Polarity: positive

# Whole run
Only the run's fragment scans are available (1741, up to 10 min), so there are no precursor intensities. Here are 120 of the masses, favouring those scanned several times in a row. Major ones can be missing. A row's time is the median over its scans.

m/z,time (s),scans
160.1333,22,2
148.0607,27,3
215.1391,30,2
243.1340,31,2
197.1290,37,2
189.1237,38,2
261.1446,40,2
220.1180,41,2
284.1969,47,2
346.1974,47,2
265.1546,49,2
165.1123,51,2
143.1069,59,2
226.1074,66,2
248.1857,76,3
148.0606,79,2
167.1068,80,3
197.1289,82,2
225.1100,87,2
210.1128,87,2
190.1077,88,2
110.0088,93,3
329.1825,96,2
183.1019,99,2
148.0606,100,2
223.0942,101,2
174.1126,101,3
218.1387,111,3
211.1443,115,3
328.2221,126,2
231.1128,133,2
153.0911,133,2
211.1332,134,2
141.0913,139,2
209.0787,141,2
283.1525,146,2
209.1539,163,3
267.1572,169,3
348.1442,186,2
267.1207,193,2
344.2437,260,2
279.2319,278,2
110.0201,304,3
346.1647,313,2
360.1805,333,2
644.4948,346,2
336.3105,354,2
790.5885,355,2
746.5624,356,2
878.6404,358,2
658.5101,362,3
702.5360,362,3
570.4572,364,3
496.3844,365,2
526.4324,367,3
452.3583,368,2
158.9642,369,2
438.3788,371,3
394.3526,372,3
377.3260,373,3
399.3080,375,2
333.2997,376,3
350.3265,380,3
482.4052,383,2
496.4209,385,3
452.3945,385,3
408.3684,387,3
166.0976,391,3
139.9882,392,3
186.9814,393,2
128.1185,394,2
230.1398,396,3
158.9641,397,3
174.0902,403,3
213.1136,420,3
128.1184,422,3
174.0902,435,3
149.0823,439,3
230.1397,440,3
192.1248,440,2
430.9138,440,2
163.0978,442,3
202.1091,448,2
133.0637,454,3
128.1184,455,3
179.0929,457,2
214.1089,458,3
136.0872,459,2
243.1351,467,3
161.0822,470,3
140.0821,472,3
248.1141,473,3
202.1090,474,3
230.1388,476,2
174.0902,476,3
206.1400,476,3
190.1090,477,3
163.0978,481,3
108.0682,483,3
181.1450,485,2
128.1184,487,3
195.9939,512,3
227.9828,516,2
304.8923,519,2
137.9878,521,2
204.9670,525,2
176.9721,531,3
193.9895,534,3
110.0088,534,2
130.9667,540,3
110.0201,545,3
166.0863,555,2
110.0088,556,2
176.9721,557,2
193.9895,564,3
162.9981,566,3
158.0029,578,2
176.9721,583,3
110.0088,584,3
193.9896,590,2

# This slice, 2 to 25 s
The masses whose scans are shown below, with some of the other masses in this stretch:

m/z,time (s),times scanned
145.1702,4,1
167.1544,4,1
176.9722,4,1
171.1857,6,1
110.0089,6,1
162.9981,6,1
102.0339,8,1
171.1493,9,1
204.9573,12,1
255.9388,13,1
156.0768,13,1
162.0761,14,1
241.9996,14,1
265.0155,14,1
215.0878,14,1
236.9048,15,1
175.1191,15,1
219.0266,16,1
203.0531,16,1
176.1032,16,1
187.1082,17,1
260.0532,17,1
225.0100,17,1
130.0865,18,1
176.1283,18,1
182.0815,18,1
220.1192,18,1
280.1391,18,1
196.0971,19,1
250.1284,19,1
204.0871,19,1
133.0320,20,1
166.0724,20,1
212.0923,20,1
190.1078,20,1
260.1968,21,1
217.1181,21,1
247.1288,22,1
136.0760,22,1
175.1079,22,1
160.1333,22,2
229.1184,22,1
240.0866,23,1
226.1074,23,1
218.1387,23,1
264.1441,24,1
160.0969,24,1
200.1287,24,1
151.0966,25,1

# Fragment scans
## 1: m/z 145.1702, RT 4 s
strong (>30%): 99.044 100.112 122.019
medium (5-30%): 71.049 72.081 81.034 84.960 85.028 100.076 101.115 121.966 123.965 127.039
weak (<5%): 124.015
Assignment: Ion C8H21N2+, likely [M+H]+ of C8H20N2; structure open. Confidence 0.92. Class: Organonitrogen compounds.
Peak assignments:
  100.112 C6H14N+ (C2H7N lost)
  72.081 C4H10N+ (C4H11N lost)

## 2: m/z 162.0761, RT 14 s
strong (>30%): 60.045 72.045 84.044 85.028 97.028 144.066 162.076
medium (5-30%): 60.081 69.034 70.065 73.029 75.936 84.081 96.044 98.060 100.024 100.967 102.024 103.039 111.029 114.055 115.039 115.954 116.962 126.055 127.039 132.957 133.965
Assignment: The ion is C6H12NO4+. Confidence 1.00.
Peak assignments:
  162.076 precursor
  144.066 C6H10NO3+ (H2O lost)
  127.039 C6H7O3+ (H2O + NH3 lost)
  126.055 C6H8NO2+ (2 H2O lost)
  115.039 C5H7O3+ (CH5NO lost)
  114.055 C5H8NO2+ (CH4O2 lost)
  103.039 C4H7O3+ (C2H5NO lost)
  98.060 C5H8NO+ (CH2O2 + H2O lost)
  97.028 C5H5O2+
  96.044 C5H6NO+
  85.028 C4H5O2+ (C2H7NO2 lost)
  84.081 C5H10N+ (CH2O4 lost)
  84.044 C4H6NO+ (C2H6O3 lost)
  73.029 C3H5O2+ (C3H7NO2 lost)
  72.045 C3H6NO+ (C3H6O3 lost)
  70.065 C4H8N+ (C2H4O4 lost)
  69.034 C4H5O+ (C2H7NO3 lost)
  60.081 C3H10N+
  60.045 C2H6NO+

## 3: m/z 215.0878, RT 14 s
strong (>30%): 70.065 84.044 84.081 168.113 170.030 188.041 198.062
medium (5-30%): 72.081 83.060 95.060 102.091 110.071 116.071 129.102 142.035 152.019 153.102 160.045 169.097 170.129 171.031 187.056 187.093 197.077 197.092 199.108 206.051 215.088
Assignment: Losses from the precursor: NH3 to 198.062, H2O to 197.077, CO to 187.093, C2H7N to 170.030. No confident formula. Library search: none.

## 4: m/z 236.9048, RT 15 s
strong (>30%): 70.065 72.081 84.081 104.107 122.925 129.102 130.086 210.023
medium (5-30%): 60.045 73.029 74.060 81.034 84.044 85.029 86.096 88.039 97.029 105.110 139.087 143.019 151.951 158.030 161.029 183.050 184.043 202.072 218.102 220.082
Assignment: No confident formula. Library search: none.

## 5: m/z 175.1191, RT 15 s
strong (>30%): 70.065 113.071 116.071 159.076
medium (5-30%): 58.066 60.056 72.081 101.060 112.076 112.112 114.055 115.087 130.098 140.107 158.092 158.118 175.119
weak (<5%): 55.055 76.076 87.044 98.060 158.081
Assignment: Likely Arginine, NC(N)=NCCCC(N)C(=O)O (C6H14N4O2, [M+H]+). Confidence 0.90. Class: Carboxylic acids and derivatives.
Peak assignments:
  175.119 precursor
  158.092 C6H12N3O2+ (NH3 lost)
  130.098 C5H12N3O+ (CH3NO lost)
  116.071 C5H10NO2+ (*CCCC(N)C(=O)O)
  115.087 C5H11N2O+ (CH4N2O lost)
  114.055 C5H8NO2+ (CH7N3 lost)
  113.071 C5H9N2O+ (CH6N2O lost)
  98.060 C5H8NO+ (CH7N3O lost)
  87.044 C4H7O2+ (C2H8N4 lost)
  76.076 C3H10NO+ (C3H5N3O lost)
  72.081 C4H10N+
  70.065 C4H8N+
  58.066 C3H8N+
  55.055 C4H7+
Candidates for C6H14N4O2 [M+H]+, with the chance of each:
  0.90 Arginine, NC(N)=NCCCC(N)C(=O)O
  0.10 not listed

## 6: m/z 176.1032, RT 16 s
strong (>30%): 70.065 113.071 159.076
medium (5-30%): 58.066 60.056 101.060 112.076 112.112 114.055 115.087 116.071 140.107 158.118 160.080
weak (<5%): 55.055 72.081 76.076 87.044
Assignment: [M+H]+ of C6H13N3O3. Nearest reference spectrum Citrulline, NC(=O)NCCCC(N)C(=O)O; the fit is partial, so an isomer is as likely.
Peak assignments:
  159.076 C6H11N2O3+ (NH3 lost)
  116.071 C5H10NO2+ (CH4N2O lost)
  115.087 C5H11N2O+ (CH3NO2 lost)
  114.055 C5H8NO2+ (CH6N2O lost)
  113.071 C5H9N2O+ (CH5NO2 lost)
  70.065 C4H8N+

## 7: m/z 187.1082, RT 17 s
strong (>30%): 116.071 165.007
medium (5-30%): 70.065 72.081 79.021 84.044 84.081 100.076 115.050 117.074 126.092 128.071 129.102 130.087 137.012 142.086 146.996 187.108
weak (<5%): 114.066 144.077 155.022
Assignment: Ion C8H15N2O3+, likely [M+H]+ of C8H14N2O3; structure open. Confidence 0.94. Class: Carboxylic acids and derivatives.
Peak assignments:
  187.108 precursor
  142.086 C7H12NO2+ (CH3NO lost)
  130.087 C6H12NO2+ (C2H3NO lost)
  129.102 C6H13N2O+ (C2H2O2 lost)
  128.071 C6H10NO2+ (C2H5NO lost)
  126.092 C7H12NO+ (CH3NO2 lost)
  116.071 C5H10NO2+ (C3H5NO lost)
  115.050 C4H7N2O2+ (C4H8O lost)
  100.076 C5H10NO+ (C3H5NO2 lost)
  84.081 C5H10N+
  84.044 C4H6NO+
  72.081 C4H10N+
  70.065 C4H8N+
Candidates for C8H14N2O3 [M+H]+, with the chance of each:
  0.47 Alanyl-proline, CC(N)C(=O)N1CCCC1C(=O)O
  0.04 1-[2-(methylamino)acetyl]pyrrolidine-2-carboxylic acid, CNCC(=O)N1CCCC1C(=O)O
  0.49 not listed

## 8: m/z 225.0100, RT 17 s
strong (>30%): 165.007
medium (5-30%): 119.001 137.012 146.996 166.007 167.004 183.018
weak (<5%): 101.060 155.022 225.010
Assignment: Tentative composition C7H10KN2O2S+. Confidence 0.85.
Peak assignments:
  225.010 precursor
  167.004 C5H8KN2S+ (C2H2O2 lost)
  165.007 C5H6KN2O2+ (C2H4S lost)
  155.022 C4H8KN2O2+ (C3H2S lost)
  146.996 C5H4KN2O+ (C2H6OS lost)
  137.012 C4H6KN2O+ (C3H4OS lost)
  119.001 C4H4KN2+
  101.060 C5H9O2+

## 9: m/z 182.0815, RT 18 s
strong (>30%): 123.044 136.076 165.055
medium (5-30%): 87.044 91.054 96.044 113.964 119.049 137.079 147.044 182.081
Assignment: C9H11NO3, [M+H]+: Tyrosine or an isomer (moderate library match). NC(Cc1ccc(O)cc1)C(=O)O.
Peak assignments:
  182.081 precursor
  165.055 C9H9O3+ (NH3 lost)
  147.044 C9H7O2+ (H2O + NH3 lost)
  136.076 C8H10NO+ (CH2O2 lost)
  123.044 C7H7O2+ (C2H5NO lost)
  119.049 C8H7O+ (CH5NO2 lost)
  91.054 C7H7+ (C2H5NO3 lost)

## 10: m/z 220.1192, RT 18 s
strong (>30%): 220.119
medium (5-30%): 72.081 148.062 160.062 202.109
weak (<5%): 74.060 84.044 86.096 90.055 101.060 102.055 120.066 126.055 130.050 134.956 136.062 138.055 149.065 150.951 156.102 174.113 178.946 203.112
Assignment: Likely Zeatin, CC(=CCNc1nc[nH]c2ncnc1-2)CO or a close isomer (C10H13N5O, [M+H]+). Confidence 0.78.
Peak assignments:
  220.119 precursor
  202.109 C10H12N5+ (H2O lost)
  160.062 C7H6N5+ (C3H8O lost)
  148.062 C6H6N5+ (C4H8O lost)
  136.062 C5H6N5+ (C5H8O lost)
  84.044 C4H6NO+
  74.060 C3H8NO+
  72.081 C4H10N+
Candidates for C10H13N5O [M+H]+, with the chance of each:
  0.49 Zeatin, CC(=CCNc1nc[nH]c2ncnc1-2)CO
  0.06 1-(7H-purin-6-yl)piperidin-4-ol, OC1CCN(c2ncnc3nc[nH]c23)CC1
  0.45 not listed

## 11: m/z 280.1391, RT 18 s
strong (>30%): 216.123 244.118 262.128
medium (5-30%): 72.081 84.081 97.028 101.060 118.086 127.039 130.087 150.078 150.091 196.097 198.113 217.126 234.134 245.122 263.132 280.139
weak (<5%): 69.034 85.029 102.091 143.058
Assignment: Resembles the [M+H]+ spectrum of a known compound (CC(C)(C)C(N)C(=O)OCC(=O)C(O)C(O)C(O)CO, m/z 294.1547); the precursor differs by -CH2. 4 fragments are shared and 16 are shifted. That gives C11H21NO7 ([M+H]+). The link is tentative.
Peak assignments:
  280.139 precursor
  262.128 C11H20NO6+ (H2O lost)
  244.118 C11H18NO5+ (2 H2O lost)
  234.134 C10H20NO5+ (CH2O2 lost)
  216.123 C10H18NO4+ (CH2O2 + H2O lost)
  198.113 C10H16NO3+
  196.097 C10H14NO3+
  150.091 C9H12NO+
  130.087 C6H12NO2+
  118.086 C5H12NO2+
  102.091 C5H12NO+
  97.028 C5H5O2+
  85.029 C4H5O2+
  84.081 C5H10N+
  72.081 C4H10N+

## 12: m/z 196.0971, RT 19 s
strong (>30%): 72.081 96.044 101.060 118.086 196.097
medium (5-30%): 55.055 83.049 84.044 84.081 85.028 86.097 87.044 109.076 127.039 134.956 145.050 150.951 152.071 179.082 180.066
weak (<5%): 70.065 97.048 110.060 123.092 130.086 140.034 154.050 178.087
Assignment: Ion C10H14NO3+; neutral C10H13NO3, RDBE 5; structure open.
Peak assignments:
  196.097 precursor
  180.066 C9H10NO3+ (CH4 lost)
  178.087 C10H12NO2+ (H2O lost)
  154.050 C7H8NO3+ (C3H6 lost)
  152.071 C8H10NO2+ (C2H4O lost)
  140.034 C6H6NO3+ (C4H8 lost)
  130.086 C6H12NO2+ (C4H2O lost)
  127.039 C6H7O3+ (C4H7N lost)
  110.060 C6H8NO+ (C4H6O2 lost)
  101.060 C5H9O2+ (C5H5NO lost)
  96.044 C5H6NO+
  87.044 C4H7O2+
  85.028 C4H5O2+
  84.081 C5H10N+
  84.044 C4H6NO+
  83.049 C5H7O+
  72.081 C4H10N+
  70.065 C4H8N+
  55.055 C4H7+

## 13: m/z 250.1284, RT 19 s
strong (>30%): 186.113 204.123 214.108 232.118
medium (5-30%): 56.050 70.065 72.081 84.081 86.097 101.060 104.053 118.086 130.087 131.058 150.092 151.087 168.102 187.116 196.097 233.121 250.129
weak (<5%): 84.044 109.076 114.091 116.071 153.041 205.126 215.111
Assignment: Ion C10H20NO6+, likely [M+H]+ of C10H19NO6; structure open. Confidence 0.99. Class: Carboxylic acids and derivatives.
Peak assignments:
  250.129 precursor
  232.118 C10H18NO5+ (H2O lost)
  214.108 C10H16NO4+ (2 H2O lost)
  204.123 C9H18NO4+ (CH2O2 lost)
  196.097 C10H14NO3+ (3 H2O lost)
  186.113 C9H16NO3+ (CH2O2 + H2O lost)
  168.102 C9H14NO2+
  150.092 C9H12NO+
  130.087 C6H12NO2+
  118.086 C5H12NO2+
  116.071 C5H10NO2+
  114.091 C6H12NO+
  101.060 C5H9O2+
  86.097 C5H12N+
  84.081 C5H10N+
  84.044 C4H6NO+
  72.081 C4H10N+
  70.065 C4H8N+
  56.050 C3H6N+
Candidates for C10H19NO6 [M+H]+, with the chance of each:
  0.14 CC(C)C(NCC1(O)OCC(O)C1O)C(=O)O (in silico)
  0.13 CC(C)C(NCC(=O)C(O)C(O)CO)C(=O)O
  0.04 O=C(O)CCCCNCC1(O)OCC(O)C1O
  0.69 not listed

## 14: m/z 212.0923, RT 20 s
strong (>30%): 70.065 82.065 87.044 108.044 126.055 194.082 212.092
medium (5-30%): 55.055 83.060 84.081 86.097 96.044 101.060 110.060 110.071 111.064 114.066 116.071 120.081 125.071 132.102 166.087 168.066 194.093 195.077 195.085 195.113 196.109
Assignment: The ion is C10H14NO4+. Confidence 0.98.
Peak assignments:
  212.092 precursor
  194.082 C10H12NO3+ (H2O lost)
  168.066 C8H10NO3+ (C2H4O lost)
  166.087 C9H12NO2+ (CH2O2 lost)
  126.055 C6H8NO2+ (C4H6O2 lost)
  120.081 C8H10N+ (C2H4O4 lost)
  116.071 C5H10NO2+ (C5H4O2 lost)
  110.060 C6H8NO+
  108.044 C6H6NO+
  101.060 C5H9O2+
  96.044 C5H6NO+
  87.044 C4H7O2+
  84.081 C5H10N+
  82.065 C5H8N+
  70.065 C4H8N+
  55.055 C4H7+
Candidates for C10H13NO4 [M+H]+, with the chance of each:
  0.14 4-[2-formyl-5-(hydroxymethyl)pyrrol-1-yl]butanoic acid, O=Cc1ccc(CO)n1CCCC(=O)O
  0.86 not listed

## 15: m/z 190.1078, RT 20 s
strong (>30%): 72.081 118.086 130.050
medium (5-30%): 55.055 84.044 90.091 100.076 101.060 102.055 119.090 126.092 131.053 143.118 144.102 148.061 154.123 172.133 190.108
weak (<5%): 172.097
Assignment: The ion is C8H16NO4+. Confidence 1.00. Class: Carboxylic acids and derivatives.
Peak assignments:
  190.108 precursor
  172.097 C8H14NO3+ (H2O lost)
  148.061 C5H10NO4+ (C3H6 lost)
  144.102 C7H14NO2+ (CH2O2 lost)
  130.050 C5H8NO3+ (C3H8O lost)
  126.092 C7H12NO+ (CH2O2 + H2O lost)
  118.086 C5H12NO2+ (C3H4O2 lost)
  102.055 C4H8NO2+ (C4H8O2 lost)
  101.060 C5H9O2+ (C3H7NO2 lost)
  100.076 C5H10NO+ (C3H6O3 lost)
  90.091 C4H12NO+
  84.044 C4H6NO+
  72.081 C4H10N+
  55.055 C4H7+

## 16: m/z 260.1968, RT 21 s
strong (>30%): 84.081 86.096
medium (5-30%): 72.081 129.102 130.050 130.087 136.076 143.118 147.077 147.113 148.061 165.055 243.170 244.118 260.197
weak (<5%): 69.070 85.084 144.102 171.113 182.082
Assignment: Ion C12H26N3O3+, likely [M+H]+ of C12H25N3O3; structure open. Confidence 0.97. Class: Carboxylic acids and derivatives.
Peak assignments:
  260.197 precursor
  243.170 C12H23N2O3+ (NH3 lost)
  171.113 C8H15N2O2+ (C4H11NO lost)
  147.113 C6H15N2O2+
  147.077 C5H11N2O3+
  144.102 C7H14NO2+
  143.118 C7H15N2O+
  136.076 C8H10NO+
  130.087 C6H12NO2+
  130.050 C5H8NO3+
  129.102 C6H13N2O+
  86.096 C5H12N+
  84.081 C5H10N+
  72.081 C4H10N+
  69.070 C5H9+
Candidates for C12H25N3O3 [M+H]+, with the chance of each:
  0.17 isoleucyl-lysine, CCC(C)C(N)C(=O)NC(CCCCN)C(=O)O
  0.10 leucyllysine, CC(C)CC(N)C(=O)NC(CCCCN)C(=O)O
  0.04 H-Lys-Leu-OH, CC(C)CC(NC(=O)C(N)CCCCN)C(=O)O
  0.04 Lysyl-Isoleucine, CCC(C)C(NC(=O)C(N)CCCCN)C(=O)O
  0.65 not listed

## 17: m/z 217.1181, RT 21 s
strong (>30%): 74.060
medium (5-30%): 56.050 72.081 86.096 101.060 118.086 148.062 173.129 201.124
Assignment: The ion is C9H17N2O4+. Confidence 0.98. Class: Carboxylic acids and derivatives.
Peak assignments:
  173.129 C8H17N2O2+ (CO2 lost)
  118.086 C5H12NO2+ (C4H5NO2 lost)
  101.060 C5H9O2+
  86.096 C5H12N+
  74.060 C3H8NO+
  72.081 C4H10N+
  56.050 C3H6N+

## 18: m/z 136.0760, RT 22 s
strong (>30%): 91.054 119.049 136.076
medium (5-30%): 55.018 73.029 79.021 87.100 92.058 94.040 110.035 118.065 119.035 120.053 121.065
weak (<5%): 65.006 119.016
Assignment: The ion is C8H10NO+. May be an in-source fragment. Confidence 1.00.
Peak assignments:
  136.076 precursor
  119.049 C8H7O+ (NH3 lost)
  118.065 C8H8N+ (H2O lost)
  91.054 C7H7+ (CH3NO lost)
  55.018 C3H3O+ (C5H7N lost)

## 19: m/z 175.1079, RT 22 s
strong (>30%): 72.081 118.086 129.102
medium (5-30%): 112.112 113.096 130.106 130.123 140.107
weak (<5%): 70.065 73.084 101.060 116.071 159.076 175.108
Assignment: Putatively Gly-Val (C7H14N2O3, [M+H]+): N(C(=O)CN)C(C(=O)O)C(C)C. (Carboxylic acids and derivatives).
Peak assignments:
  175.108 precursor
  159.076 C6H11N2O3+ (CH4 lost)
  129.102 C6H13N2O+ (CH2O2 lost)
  118.086 C5H12NO2+ (*NC(C(=O)O)C(C)C)
  116.071 C5H10NO2+ (*NC(C(=O)O)C(C)C)
  72.081 C4H10N+ valine immonium
  70.065 C4H8N+

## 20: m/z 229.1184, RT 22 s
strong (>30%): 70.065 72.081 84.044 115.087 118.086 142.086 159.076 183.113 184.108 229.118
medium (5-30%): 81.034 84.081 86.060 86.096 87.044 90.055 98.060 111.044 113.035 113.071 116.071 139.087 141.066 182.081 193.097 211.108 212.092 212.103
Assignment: The ion is C10H17N2O4+. Confidence 0.99.
Peak assignments:
  229.118 precursor
  212.092 C10H14NO4+ (NH3 lost)
  211.108 C10H15N2O3+ (H2O lost)
  193.097 C10H13N2O2+ (2 H2O lost)
  183.113 C9H15N2O2+ (CH2O2 lost)
  182.081 C9H12NO3+ (CH5NO lost)
  159.076 C6H11N2O3+ (C4H6O lost)
  142.086 C7H12NO2+ (C3H5NO2 lost)
  141.066 C6H9N2O2+ (C4H8O2 lost)
  139.087 C7H11N2O+ (C3H6O3 lost)
  118.086 C5H12NO2+
  116.071 C5H10NO2+
  115.087 C5H11N2O+
  113.071 C5H9N2O+
  113.035 C4H5N2O2+
  111.044 C6H7O2+
  98.060 C5H8NO+
  90.055 C3H8NO2+
  87.044 C4H7O2+
  86.096 C5H12N+
  86.060 C4H8NO+
  84.081 C5H10N+
  84.044 C4H6NO+
  81.034 C5H5O+
  72.081 C4H10N+
  70.065 C4H8N+

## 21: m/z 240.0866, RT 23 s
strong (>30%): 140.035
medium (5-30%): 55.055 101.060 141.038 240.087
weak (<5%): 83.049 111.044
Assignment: Ion C11H14NO5+, likely [M+H]+ of C11H13NO5; structure open. Confidence 0.94. Class: Pyridines and derivatives.
Peak assignments:
  240.087 precursor
  140.035 C6H6NO3+
  111.044 C6H7O2+
  101.060 C5H9O2+
  83.049 C5H7O+
  55.055 C4H7+

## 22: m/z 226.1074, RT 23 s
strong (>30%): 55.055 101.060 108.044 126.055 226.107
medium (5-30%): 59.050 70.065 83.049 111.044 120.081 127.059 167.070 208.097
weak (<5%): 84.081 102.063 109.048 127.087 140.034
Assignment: The ion is C11H16NO4+. Confidence 1.00.
Peak assignments:
  226.107 precursor
  208.097 C11H14NO3+ (H2O lost)
  167.070 C9H11O3+ (C2H5NO lost)
  140.034 C6H6NO3+ (C5H10O lost)
  126.055 C6H8NO2+
  120.081 C8H10N+
  111.044 C6H7O2+
  108.044 C6H6NO+
  101.060 C5H9O2+
  84.081 C5H10N+
  83.049 C5H7O+
  70.065 C4H8N+
  59.050 C3H7O+
  55.055 C4H7+

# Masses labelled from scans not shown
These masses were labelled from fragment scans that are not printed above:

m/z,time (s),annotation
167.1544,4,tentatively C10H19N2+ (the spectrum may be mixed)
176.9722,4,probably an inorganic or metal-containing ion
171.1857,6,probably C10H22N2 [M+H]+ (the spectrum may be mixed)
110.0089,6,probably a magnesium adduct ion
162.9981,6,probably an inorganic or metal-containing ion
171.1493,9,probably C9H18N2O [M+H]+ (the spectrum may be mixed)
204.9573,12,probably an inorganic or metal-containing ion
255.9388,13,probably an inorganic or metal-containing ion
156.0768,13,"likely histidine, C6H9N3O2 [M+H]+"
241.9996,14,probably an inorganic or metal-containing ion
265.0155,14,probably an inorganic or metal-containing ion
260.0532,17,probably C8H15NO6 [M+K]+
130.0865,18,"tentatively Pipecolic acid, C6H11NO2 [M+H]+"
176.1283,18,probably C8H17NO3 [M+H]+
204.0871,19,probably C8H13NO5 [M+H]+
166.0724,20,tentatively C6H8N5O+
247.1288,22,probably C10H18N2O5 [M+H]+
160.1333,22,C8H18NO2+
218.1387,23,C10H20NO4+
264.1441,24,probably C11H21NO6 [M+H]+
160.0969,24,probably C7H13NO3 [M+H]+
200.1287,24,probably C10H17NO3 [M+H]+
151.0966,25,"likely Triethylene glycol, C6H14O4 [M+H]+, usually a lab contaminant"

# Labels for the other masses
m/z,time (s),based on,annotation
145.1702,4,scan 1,probably C8H20N2 [M+H]+
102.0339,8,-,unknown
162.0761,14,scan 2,C6H12NO4+
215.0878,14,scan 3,unknown
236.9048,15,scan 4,unknown
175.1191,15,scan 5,"likely Arginine, C6H14N4O2 [M+H]+"
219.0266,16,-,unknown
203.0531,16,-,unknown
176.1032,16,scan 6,"tentatively Citrulline or an isomer, C6H13N3O3 [M+H]+"
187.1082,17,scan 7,probably C8H14N2O3 [M+H]+
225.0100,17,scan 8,tentatively C7H10KN2O2S+
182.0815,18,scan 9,"tentatively Tyrosine or an isomer, C9H11NO3 [M+H]+"
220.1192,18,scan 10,"likely Zeatin or an isomer, C10H13N5O [M+H]+"
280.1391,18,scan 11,probably C11H21NO7 [M+H]+
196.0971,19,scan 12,C10H14NO3+
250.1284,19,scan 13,probably C10H19NO6 [M+H]+
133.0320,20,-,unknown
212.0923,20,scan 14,C10H14NO4+
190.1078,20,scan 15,C8H16NO4+
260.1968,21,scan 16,probably C12H25N3O3 [M+H]+
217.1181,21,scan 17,C9H17N2O4+
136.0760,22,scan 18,C8H10NO+
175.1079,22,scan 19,"putatively Gly-Val, C7H14N2O3 [M+H]+"
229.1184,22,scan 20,C10H17N2O4+
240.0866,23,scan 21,probably C11H13NO5 [M+H]+
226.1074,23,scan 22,C11H16NO4+